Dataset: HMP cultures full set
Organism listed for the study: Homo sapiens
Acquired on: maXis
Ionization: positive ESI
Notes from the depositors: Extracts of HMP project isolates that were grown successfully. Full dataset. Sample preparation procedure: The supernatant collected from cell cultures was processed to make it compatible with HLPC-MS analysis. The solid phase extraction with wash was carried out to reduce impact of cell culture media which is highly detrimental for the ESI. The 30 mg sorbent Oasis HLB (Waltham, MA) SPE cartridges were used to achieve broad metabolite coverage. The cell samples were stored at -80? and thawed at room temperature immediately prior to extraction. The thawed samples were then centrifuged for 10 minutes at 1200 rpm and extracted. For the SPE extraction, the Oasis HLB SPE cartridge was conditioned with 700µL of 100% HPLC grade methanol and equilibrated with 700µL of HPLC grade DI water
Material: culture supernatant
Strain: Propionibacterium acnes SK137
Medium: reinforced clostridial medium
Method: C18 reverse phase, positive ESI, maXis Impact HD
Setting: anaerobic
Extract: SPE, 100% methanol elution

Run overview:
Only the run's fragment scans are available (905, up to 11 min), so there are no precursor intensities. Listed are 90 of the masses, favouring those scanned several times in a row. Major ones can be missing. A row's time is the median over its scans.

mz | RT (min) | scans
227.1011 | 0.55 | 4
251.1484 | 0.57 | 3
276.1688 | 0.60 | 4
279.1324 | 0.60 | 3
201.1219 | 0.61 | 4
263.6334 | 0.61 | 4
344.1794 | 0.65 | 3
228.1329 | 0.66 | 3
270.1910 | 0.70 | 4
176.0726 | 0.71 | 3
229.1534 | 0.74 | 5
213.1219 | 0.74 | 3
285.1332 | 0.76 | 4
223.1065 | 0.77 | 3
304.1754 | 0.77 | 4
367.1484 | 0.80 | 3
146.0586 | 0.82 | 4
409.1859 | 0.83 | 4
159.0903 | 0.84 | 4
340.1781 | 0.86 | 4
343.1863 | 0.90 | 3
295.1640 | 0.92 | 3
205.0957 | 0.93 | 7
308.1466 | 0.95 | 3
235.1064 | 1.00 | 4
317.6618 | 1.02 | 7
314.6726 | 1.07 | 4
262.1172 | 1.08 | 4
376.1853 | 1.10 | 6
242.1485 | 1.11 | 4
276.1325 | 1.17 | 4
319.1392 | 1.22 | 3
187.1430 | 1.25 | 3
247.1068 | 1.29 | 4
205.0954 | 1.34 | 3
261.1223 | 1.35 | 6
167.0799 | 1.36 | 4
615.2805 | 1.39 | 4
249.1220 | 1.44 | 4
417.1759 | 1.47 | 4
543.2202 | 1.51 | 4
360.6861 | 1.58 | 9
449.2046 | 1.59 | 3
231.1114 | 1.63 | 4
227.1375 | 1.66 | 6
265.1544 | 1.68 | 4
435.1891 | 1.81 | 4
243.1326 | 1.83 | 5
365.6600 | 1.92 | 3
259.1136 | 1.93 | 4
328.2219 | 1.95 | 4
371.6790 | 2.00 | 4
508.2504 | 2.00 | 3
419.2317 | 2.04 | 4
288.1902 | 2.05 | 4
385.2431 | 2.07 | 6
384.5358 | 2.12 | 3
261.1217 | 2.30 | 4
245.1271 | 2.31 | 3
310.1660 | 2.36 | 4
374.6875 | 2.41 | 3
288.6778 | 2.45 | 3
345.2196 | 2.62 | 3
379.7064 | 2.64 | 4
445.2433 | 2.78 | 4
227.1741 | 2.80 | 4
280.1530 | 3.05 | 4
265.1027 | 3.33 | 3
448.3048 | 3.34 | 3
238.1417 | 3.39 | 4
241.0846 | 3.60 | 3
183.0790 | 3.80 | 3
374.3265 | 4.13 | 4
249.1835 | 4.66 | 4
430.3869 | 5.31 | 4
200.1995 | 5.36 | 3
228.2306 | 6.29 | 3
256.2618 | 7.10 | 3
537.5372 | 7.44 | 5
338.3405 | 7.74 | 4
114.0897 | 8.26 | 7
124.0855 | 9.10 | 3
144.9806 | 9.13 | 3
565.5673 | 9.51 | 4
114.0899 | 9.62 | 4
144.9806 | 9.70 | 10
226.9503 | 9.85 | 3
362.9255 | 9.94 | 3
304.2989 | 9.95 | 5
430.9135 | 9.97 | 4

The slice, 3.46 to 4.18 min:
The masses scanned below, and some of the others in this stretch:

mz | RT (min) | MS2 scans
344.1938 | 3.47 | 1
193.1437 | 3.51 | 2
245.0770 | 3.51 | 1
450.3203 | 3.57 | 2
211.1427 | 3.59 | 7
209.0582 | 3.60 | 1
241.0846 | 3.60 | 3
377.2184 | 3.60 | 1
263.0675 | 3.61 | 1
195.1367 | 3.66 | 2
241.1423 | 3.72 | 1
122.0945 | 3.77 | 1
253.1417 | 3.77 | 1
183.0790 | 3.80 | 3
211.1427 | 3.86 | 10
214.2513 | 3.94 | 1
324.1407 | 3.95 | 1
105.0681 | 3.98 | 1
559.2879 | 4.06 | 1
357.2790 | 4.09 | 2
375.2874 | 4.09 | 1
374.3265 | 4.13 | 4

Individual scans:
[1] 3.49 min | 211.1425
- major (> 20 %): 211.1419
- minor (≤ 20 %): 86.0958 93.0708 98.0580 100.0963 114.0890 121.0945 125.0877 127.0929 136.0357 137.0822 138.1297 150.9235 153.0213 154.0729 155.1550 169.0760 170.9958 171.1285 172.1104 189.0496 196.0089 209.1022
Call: The ion is C11H19N2O2+. This scan alone may not settle the call.

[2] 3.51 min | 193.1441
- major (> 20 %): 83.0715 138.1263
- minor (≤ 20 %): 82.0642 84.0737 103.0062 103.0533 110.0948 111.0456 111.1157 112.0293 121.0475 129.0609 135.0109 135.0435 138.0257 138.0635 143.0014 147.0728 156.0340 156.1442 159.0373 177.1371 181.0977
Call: Likely formula C10H16N4 ([M+H]+, ion C10H17N4+). This scan alone may not settle the call. Confidence 0.71.
Peak assignments:
82.0642: C5H8N+
103.0533: C8H7+ (loss of C2H10N4)
138.1263: C9H16N+ (loss of CHN3)

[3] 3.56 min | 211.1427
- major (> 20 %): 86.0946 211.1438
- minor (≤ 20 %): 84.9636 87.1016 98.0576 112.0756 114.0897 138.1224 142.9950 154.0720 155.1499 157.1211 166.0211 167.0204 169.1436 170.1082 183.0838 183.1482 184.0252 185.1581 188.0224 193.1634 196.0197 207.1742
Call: Likely formula C11H18N2O2 ([M+H]+, ion C11H19N2O2+).

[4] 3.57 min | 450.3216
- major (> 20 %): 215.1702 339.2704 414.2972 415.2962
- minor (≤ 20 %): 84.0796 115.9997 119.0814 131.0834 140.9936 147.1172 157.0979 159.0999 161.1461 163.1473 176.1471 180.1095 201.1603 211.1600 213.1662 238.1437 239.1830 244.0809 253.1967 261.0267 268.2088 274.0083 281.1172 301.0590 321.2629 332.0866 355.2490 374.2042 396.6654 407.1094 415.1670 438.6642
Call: The ion is C26H44NO5+. Much of the strong signal is not assigned to this ion.

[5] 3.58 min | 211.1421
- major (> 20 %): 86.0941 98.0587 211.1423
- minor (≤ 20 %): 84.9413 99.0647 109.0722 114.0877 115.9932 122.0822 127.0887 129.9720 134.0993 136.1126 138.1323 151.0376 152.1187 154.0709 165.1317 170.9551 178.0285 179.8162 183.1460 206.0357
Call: Mass differences fit CO to 183.1460.

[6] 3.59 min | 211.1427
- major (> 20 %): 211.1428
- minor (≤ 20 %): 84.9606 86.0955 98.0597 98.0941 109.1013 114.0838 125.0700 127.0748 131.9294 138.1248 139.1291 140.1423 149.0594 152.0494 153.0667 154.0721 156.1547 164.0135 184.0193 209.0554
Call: [M+H]+ of C11H18N2O2; a weak lead is Cyclo(proline-leucine), CC(C)CC1NC(=O)C2CCCN2C1=O or something close to it.

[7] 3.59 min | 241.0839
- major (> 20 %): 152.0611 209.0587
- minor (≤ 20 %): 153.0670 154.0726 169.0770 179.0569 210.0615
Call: Likely formula C15H12O3 ([M+H]+, ion C15H13O3+). This scan alone may not settle the call. Confidence 0.82.
Ranked candidates for C15H12O3 [M+H]+:
Methyl 2-benzoylbenzoate, COC(=O)c1ccccc1C(=O)c1ccccc1, p=0.25
something else, p=0.75
Peak assignments:
152.0611: C12H8+•
209.0587: C14H9O2+ (loss of CH4O)

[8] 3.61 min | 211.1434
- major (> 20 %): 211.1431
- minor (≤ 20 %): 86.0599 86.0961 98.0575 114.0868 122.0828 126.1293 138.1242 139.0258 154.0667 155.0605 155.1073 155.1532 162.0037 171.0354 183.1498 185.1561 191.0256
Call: The ion is C11H19N2O2+.

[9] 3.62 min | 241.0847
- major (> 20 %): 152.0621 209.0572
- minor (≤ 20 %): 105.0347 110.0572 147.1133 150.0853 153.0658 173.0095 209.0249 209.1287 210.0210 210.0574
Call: The ion is C15H13O3+. This scan alone may not settle the call. Much of the strong signal is not assigned to this ion.

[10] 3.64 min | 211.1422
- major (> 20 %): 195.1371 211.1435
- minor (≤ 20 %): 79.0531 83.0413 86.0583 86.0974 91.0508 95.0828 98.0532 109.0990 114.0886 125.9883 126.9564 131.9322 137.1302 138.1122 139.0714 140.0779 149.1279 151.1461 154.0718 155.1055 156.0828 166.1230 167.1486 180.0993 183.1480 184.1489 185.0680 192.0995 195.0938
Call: Ion formula probably C11H19N2O2+. This scan alone may not settle the call.

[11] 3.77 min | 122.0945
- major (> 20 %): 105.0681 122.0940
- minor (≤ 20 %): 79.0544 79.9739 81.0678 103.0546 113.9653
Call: Mass differences fit NH3 to 105.0681.

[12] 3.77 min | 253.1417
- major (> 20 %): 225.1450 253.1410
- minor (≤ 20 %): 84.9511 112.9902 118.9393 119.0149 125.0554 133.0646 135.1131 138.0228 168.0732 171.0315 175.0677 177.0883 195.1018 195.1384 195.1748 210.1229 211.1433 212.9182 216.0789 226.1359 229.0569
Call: Ion formula probably C14H21O4+. This scan alone may not settle the call.

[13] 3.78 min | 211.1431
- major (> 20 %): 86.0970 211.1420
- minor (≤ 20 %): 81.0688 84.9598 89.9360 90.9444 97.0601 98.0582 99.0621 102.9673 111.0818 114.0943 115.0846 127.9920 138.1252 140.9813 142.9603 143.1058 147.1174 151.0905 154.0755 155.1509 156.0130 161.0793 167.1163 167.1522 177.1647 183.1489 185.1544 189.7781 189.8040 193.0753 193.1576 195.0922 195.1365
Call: [M+H]+ of C11H18N2O2; a weak lead is Cyclo(proline-leucine), CC(C)CC1NC(=O)C2CCCN2C1=O or something close to it.

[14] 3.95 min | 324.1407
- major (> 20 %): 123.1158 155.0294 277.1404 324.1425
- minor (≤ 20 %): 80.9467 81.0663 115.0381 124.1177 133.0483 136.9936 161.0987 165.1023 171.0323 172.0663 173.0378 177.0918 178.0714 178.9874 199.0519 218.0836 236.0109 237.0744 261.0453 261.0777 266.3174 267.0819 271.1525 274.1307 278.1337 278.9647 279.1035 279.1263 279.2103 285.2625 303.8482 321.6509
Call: Ion formula probably C14H23NNaO6+. This scan alone may not settle the call.

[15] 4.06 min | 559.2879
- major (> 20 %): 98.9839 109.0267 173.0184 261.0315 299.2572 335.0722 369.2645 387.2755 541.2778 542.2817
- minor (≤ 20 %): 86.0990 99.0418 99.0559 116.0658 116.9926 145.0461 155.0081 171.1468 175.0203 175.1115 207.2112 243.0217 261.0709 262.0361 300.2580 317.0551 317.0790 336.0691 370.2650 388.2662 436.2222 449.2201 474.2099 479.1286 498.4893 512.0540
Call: Likely the lipid LPI 15:0 (C24H47O12P, [M+H]+). Confidence 0.74.
Peak assignments:
98.9839: H4O4P+
175.1115: C12H15O+
207.2112: C15H27+
299.2572: C18H35O3+
335.0722: C9H20O11P+
369.2645: C21H37O5+
387.2755: C21H39O6+
541.2778: C24H46O11P+ (loss of H2O)

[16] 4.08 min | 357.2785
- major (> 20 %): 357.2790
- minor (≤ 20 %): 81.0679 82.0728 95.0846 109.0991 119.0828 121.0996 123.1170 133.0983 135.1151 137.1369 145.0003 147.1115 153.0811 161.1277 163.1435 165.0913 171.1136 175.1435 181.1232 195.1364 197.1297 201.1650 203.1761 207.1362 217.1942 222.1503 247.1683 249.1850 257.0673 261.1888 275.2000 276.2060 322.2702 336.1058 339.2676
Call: The ion is C24H37O2+.

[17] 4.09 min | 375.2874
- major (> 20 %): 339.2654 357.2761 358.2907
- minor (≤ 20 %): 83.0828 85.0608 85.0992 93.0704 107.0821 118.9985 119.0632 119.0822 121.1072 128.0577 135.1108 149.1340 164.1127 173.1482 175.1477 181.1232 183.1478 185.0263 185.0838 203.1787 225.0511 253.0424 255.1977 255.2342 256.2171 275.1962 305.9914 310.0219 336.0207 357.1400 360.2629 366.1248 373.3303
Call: Ion formula probably C24H39O3+. Confidence 0.86. Likely class: Steroids and steroid derivatives.
Peak assignments:
93.0704: C7H9+
175.1477: C13H19+
203.1787: C15H23+
339.2654: C24H35O+ (loss of 2 H2O)
357.2761: C24H37O2+ (loss of H2O)

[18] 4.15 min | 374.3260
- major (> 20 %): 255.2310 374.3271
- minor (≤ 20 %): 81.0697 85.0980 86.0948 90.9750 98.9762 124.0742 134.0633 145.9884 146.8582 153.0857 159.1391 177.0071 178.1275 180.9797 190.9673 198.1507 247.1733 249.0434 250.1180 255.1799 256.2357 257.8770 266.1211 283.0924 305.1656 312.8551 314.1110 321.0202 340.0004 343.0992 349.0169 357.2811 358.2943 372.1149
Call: Ion formula probably C21H44NO4+. Confidence 0.81.
Peak assignments:
81.0697: C6H9+
255.2310: C16H31O2+
374.3271: C21H44NO4+ (precursor)

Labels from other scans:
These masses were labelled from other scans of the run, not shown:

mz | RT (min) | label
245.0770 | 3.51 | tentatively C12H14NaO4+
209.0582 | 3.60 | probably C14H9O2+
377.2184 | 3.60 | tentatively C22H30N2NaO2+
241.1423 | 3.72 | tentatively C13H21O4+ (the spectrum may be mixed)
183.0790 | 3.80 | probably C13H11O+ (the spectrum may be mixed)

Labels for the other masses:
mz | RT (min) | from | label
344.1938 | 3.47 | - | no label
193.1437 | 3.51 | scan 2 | probably C10H16N4 [M+H]+
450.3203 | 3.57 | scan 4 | probably C26H44NO5+ (the spectrum may be mixed)
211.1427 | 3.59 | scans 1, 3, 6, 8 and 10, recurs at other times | tentatively Cyclo(proline-leucine) or an isomer, C11H18N2O2 [M+H]+ (perhaps background, or a peak's tail)
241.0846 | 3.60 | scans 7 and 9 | probably C15H12O3 [M+H]+
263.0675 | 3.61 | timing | probably [M+Na]+ of the molecule that gives 241.0846 (C15H12O3)
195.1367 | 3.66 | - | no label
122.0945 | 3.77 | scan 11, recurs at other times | no label (perhaps background, or a peak's tail)
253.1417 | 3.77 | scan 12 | tentatively C14H21O4+
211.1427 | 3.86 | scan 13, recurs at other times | tentatively Cyclo(proline-leucine) or an isomer, C11H18N2O2 [M+H]+ (perhaps background, or a peak's tail)
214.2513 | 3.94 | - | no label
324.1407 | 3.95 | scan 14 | tentatively C14H23NNaO6+
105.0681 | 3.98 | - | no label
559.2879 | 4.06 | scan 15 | likely LPI 15:0, C24H47O12P [M+H]+
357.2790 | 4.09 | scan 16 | probably C24H37O2+
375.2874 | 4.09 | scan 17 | tentatively C24H39O3+
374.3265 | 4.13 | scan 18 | tentatively C21H44NO4+

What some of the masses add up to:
- At 3.60 min, 2 masses probably come from one molecule, C15H12O3: 241.0846 [M+H]+ and 263.0675 [M+Na]+.